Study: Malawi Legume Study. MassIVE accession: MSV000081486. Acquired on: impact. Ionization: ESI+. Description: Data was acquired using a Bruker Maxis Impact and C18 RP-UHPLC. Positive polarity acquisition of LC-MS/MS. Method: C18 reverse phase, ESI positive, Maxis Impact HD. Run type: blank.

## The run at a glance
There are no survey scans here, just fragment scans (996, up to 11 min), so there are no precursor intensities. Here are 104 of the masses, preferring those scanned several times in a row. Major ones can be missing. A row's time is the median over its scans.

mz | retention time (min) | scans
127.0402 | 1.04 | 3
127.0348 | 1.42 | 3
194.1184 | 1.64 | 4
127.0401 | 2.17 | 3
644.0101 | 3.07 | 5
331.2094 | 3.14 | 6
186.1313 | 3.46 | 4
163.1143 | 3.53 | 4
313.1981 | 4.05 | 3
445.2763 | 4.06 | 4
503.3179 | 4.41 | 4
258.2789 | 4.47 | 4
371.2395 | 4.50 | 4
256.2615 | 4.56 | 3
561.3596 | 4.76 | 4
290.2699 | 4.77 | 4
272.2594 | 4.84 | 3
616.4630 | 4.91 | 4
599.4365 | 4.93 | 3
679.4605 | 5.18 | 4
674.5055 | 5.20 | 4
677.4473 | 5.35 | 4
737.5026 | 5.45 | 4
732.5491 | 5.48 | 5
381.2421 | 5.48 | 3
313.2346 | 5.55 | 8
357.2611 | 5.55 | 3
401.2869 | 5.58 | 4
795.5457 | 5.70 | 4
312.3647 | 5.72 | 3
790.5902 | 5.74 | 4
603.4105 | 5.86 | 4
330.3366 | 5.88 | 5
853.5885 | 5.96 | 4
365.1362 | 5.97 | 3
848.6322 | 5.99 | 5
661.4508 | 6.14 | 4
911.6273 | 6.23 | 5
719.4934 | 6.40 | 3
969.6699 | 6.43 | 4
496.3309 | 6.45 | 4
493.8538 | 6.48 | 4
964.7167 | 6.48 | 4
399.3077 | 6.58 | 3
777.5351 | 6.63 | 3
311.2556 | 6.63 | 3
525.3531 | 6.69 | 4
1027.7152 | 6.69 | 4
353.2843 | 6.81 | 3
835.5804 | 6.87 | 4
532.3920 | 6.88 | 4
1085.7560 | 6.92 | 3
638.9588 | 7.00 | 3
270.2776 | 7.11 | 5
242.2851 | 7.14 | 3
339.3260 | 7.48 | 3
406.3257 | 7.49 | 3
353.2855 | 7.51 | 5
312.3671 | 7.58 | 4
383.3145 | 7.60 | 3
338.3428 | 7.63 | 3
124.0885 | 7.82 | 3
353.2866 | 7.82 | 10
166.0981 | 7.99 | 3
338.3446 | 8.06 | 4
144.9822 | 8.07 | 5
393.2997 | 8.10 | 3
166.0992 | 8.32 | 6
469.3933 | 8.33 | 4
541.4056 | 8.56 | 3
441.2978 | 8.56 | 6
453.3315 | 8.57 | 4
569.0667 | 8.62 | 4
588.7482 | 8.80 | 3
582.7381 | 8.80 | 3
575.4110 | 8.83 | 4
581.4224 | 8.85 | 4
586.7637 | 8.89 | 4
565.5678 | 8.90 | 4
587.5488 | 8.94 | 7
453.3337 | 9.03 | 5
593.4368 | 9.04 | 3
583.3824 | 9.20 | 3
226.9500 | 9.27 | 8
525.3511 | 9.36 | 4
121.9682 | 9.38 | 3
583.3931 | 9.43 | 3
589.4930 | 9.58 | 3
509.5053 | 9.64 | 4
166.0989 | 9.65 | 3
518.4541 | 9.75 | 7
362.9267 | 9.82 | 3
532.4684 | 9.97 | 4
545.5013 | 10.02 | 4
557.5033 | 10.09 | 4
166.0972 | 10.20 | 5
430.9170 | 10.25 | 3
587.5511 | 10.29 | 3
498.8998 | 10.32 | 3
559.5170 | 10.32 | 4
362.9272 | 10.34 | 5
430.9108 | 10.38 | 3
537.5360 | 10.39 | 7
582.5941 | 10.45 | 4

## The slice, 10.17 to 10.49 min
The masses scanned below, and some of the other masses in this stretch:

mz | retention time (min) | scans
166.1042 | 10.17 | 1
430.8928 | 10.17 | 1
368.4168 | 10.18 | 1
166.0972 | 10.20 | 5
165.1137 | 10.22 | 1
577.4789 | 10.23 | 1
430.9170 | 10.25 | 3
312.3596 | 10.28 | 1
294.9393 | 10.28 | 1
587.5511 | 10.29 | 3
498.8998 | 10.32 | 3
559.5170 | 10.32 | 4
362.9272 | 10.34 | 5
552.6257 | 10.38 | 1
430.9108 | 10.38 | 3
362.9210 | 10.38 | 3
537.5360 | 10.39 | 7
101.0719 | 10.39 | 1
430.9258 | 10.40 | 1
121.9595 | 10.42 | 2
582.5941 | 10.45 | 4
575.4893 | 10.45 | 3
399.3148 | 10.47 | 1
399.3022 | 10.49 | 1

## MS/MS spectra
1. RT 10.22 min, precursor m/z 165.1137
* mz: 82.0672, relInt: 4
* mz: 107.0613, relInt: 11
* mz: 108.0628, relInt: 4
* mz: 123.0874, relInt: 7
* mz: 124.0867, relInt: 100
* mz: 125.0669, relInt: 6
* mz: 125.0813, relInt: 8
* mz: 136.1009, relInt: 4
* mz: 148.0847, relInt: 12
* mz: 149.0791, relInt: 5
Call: The ion is C8H13N4+. A better scan would help confirm this. (p = 0.91).
Assigned peaks:
  107.0613 C6H7N2+
  124.0867 C6H10N3+
  125.0813 C5H9N4+

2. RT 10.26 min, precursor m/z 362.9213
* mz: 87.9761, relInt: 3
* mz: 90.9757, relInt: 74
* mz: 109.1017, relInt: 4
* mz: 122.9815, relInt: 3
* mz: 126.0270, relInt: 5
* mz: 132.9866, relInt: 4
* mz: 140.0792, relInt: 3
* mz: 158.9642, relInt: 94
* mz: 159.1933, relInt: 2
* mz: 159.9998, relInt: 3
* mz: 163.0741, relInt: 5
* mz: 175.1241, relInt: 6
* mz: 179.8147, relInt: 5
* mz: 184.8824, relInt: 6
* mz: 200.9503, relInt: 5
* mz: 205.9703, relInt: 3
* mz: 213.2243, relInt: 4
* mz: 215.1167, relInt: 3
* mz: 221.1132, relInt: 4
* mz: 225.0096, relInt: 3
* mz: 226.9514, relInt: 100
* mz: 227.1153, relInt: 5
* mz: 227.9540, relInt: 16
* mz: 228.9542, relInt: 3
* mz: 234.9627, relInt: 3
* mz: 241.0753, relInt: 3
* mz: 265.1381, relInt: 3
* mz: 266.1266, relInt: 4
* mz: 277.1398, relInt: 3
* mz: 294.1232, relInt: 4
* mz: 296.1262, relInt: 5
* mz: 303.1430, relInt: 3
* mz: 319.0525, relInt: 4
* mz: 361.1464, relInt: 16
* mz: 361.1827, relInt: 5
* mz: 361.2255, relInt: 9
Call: Likely inorganic or metal-containing ion. (p = 0.80)

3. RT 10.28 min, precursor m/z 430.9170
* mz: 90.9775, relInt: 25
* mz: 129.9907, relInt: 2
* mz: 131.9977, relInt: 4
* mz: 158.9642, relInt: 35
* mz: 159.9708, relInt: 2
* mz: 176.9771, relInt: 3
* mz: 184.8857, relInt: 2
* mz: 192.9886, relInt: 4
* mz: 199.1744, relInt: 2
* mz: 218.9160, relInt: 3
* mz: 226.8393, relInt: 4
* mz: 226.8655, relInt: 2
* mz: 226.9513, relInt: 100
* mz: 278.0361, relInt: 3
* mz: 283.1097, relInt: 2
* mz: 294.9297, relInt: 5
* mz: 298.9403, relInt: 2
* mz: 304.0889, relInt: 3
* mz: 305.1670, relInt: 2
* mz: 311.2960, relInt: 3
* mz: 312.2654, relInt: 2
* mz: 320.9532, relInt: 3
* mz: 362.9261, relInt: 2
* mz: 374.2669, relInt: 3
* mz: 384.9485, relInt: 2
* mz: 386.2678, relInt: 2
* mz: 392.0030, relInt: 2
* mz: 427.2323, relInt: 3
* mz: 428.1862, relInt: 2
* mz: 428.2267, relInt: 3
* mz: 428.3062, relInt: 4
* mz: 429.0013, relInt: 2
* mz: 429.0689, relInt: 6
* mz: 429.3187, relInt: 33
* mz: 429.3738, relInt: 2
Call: Likely salt cluster ion. (p = 0.80)

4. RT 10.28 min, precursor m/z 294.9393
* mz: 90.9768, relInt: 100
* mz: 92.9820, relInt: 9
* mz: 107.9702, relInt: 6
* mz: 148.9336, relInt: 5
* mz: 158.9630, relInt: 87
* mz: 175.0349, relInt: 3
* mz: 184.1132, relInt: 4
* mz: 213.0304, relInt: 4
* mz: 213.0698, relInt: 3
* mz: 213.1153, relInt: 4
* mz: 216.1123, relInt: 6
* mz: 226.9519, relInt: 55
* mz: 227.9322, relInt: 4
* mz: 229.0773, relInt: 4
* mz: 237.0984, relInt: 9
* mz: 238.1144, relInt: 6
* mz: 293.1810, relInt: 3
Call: Likely salt cluster ion. (p = 0.97)

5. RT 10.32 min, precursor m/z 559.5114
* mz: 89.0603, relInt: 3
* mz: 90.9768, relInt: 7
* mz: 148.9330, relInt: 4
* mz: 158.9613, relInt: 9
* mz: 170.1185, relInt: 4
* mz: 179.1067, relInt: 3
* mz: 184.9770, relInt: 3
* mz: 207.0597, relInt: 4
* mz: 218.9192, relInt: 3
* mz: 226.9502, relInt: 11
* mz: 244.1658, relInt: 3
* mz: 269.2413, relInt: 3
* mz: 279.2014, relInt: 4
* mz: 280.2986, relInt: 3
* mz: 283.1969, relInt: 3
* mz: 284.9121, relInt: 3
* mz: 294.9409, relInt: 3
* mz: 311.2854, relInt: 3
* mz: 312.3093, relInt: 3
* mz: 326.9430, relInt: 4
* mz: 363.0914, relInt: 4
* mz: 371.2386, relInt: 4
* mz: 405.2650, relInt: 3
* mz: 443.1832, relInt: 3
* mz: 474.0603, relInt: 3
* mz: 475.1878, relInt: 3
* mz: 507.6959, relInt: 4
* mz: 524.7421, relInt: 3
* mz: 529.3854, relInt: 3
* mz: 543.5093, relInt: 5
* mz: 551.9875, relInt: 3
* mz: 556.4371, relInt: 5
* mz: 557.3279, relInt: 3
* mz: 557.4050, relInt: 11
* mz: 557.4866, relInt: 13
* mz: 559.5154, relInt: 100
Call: Fragments with one fitting formula: 170.1185 C9H16NO2+, 89.0603 C4H9O2+. Often a marker: 89.0603 (polyethylene glycol unit); isomers are possible. No formula scored well. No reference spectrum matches.

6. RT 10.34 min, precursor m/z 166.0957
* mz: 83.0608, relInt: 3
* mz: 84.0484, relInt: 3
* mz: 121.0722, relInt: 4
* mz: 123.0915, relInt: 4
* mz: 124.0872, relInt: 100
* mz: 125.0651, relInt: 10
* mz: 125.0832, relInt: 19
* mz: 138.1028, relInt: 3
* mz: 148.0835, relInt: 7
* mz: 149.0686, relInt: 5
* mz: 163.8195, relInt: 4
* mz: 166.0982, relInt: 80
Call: Likely formula C8H11N3O ([M+H]+, ion C8H12N3O+). (p = 0.86).
Possible structures for C8H11N3O [M+H]+ (probability):
  CC(=O)Nc1ccc(C)c(N)n1 (in silico) (8%)
  CC(=O)Nc1cc(C)cc(N)n1 (in silico) (4%)
  CC(=O)Nc1nc(N)ccc1C (in silico) (3%)
  not listed (85%)
Assigned peaks:
  124.0872 C6H10N3+
  166.0982 precursor

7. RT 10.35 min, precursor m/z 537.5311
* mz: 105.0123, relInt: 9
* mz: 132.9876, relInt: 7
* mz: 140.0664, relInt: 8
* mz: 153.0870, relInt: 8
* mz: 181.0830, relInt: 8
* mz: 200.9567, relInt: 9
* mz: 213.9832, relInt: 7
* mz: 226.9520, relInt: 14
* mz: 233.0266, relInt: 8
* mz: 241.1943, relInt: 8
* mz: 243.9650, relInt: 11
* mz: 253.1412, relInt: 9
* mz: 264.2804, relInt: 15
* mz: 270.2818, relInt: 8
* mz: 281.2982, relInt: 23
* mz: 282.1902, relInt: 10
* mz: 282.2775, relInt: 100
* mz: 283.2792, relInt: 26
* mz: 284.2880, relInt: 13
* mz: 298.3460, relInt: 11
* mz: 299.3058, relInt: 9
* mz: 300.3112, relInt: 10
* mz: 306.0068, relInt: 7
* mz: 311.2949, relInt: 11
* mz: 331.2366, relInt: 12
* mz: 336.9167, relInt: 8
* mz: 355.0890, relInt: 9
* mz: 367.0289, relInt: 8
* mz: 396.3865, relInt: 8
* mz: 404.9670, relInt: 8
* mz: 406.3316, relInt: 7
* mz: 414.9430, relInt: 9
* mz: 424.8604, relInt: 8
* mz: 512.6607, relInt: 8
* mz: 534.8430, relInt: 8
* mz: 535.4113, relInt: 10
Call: Likely formula C34H68N2O2 ([M+H]+, ion C34H69N2O2+). A better scan would help confirm this. (p = 0.73).
Possible structures for C34H68N2O2 [M+H]+ (probability):
  N-[2-(hexadecanoylamino)ethyl]hexadecanamide, CCCCCCCCCCCCCCCC(=O)NCCNC(=O)CCCCCCCCCCCCCCC (30%)
  2-hexyl-N-[2-(2-hexyldecanoylamino)ethyl]decanamide, CCCCCCCCC(CCCCCC)C(=O)NCCNC(=O)C(CCCCCC)CCCCCCCC (5%)
  not listed (65%)
Assigned peaks:
  241.1943 C18H25+
  282.2775 C18H36NO+
  298.3460 C20H44N+
  299.3058 C18H39N2O+
  311.2949 C20H39O2+
  396.3865 C25H50NO2+

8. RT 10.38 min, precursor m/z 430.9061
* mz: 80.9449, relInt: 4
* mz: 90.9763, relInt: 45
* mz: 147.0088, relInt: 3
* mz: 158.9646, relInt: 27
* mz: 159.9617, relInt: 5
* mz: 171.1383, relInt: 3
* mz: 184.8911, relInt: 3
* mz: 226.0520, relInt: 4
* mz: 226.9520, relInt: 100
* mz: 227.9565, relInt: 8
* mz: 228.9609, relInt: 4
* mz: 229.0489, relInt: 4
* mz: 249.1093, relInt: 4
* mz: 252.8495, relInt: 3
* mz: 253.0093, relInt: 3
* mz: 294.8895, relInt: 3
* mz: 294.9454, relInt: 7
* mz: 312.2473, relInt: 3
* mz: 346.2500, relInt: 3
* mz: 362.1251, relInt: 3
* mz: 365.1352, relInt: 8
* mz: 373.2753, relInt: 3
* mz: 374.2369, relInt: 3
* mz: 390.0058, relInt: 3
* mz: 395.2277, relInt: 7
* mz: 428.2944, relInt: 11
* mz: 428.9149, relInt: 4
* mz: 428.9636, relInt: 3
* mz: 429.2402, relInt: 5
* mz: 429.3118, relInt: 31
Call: Likely inorganic or metal-containing ion. (p = 0.80)

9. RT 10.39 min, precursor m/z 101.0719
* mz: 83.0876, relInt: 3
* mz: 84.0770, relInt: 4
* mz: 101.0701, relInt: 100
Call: The ion is C4H9N2O+. A better scan would help confirm this.

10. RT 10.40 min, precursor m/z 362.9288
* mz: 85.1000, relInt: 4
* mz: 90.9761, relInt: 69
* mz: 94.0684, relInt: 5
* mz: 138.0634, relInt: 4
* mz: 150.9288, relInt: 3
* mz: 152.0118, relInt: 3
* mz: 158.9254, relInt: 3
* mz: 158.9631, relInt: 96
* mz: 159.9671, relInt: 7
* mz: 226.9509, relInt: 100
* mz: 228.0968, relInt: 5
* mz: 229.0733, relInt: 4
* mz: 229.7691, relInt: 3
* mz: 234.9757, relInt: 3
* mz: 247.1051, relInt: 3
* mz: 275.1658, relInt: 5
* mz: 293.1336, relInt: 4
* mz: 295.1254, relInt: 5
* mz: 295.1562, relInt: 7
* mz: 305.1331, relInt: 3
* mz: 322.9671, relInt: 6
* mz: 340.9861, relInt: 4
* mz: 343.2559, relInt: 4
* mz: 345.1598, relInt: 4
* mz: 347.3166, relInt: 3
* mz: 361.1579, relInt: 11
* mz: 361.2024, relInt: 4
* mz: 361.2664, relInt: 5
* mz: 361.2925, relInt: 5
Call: Likely salt cluster ion. (p = 0.80)

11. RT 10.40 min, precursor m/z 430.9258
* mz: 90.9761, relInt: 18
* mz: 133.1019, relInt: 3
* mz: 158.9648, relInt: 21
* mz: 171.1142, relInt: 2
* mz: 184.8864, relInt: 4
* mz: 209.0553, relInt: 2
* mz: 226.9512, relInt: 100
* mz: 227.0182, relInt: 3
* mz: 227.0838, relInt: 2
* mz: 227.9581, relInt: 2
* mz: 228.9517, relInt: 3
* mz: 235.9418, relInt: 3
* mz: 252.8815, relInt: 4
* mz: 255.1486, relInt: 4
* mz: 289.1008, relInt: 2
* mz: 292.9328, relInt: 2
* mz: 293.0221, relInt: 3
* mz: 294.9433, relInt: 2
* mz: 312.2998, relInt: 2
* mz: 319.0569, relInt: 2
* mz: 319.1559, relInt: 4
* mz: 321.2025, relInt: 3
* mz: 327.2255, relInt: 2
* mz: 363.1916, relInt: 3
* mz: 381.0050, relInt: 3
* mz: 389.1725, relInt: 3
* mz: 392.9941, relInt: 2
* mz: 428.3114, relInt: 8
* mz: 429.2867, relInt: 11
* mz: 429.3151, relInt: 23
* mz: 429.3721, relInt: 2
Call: Likely inorganic or metal-containing ion. (p = 0.80)

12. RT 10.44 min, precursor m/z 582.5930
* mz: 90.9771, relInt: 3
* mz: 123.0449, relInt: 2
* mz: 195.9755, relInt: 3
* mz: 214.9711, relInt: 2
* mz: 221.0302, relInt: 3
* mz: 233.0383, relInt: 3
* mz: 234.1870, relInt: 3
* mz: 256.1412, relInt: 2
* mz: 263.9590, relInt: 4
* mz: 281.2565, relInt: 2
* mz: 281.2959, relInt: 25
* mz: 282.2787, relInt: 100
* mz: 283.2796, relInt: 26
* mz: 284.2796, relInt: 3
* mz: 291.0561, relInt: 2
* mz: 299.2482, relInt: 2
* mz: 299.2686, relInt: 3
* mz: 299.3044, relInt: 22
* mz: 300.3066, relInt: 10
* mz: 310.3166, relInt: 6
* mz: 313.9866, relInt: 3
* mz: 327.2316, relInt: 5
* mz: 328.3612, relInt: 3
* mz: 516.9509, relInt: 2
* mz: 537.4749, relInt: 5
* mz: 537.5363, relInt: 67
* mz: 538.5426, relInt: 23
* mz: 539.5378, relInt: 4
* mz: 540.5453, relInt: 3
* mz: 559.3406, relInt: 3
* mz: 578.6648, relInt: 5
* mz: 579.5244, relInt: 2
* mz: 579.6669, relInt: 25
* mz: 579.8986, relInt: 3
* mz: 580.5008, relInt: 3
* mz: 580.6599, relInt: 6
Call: Tentatively N-[2-(hexadecanoylamino)ethyl]octadecanamide, CCCCCCCCCCCCCCCCCC(=O)NCCNC(=O)CCCCCCCCCCCCCCC or a related isomer (C36H72N2O2, [M+NH4]+). (p = 0.68).
Assigned peaks:
  281.2959 C18H37N2+
  282.2787 C18H36NO+
  299.3044 C18H39N2O+
  537.5363 C34H69N2O2+

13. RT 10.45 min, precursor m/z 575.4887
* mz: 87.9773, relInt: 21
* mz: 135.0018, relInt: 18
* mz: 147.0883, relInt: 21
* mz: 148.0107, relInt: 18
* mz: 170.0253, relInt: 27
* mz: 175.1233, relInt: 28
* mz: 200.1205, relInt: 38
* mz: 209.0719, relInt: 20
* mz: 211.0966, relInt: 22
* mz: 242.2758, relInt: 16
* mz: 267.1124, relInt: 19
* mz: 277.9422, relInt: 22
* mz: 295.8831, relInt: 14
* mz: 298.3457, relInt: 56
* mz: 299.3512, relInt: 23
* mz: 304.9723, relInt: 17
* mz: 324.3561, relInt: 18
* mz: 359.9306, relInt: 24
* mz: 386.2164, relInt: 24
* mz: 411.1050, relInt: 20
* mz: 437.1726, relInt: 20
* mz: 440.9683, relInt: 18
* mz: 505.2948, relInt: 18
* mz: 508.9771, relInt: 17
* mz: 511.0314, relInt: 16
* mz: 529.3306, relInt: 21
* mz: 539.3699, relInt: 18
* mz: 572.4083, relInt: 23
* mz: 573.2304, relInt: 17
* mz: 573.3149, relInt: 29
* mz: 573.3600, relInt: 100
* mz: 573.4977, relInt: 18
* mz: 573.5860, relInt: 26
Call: Appears at about the same time as scan 7, and the two masses fit one molecule, C34H68N2O2, as [M+H]+ there and [M+K]+ here. That would make the ion C34H68KN2O2+.

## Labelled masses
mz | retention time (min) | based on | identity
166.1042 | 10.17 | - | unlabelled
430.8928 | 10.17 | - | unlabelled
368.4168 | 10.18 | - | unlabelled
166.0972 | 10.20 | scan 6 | probably C8H11N3O [M+H]+
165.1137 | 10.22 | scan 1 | probably C8H13N4+
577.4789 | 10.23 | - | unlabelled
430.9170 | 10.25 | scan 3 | probably a salt cluster ion
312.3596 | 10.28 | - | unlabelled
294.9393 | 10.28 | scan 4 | probably a salt cluster ion
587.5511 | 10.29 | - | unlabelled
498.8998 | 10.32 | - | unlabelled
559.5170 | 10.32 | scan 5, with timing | probably [M+Na]+ of the molecule that gives 537.5360 (C34H68N2O2)
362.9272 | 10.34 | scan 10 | probably a salt cluster ion
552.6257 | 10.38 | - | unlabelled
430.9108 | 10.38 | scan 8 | probably an inorganic or metal-containing ion
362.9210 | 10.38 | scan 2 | probably an inorganic or metal-containing ion
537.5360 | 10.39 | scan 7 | probably C34H68N2O2 [M+H]+
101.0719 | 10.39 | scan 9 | probably C4H9N2O+
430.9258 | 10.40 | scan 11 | probably an inorganic or metal-containing ion
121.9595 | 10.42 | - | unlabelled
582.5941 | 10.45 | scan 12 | tentatively N-[2-(hexadecanoylamino)ethyl]octadecanamide or an isomer, C36H72N2O2 [M+NH4]+, usually a lab contaminant
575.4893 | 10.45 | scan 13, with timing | probably [M+K]+ of the molecule that gives 537.5360 (C34H68N2O2)
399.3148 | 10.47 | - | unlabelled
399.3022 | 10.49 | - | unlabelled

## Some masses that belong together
- At 10.39 min, 3 masses probably come from one molecule, C34H68N2O2: 537.5360 [M+H]+, 559.5170 [M+Na]+ and 575.4893 [M+K]+.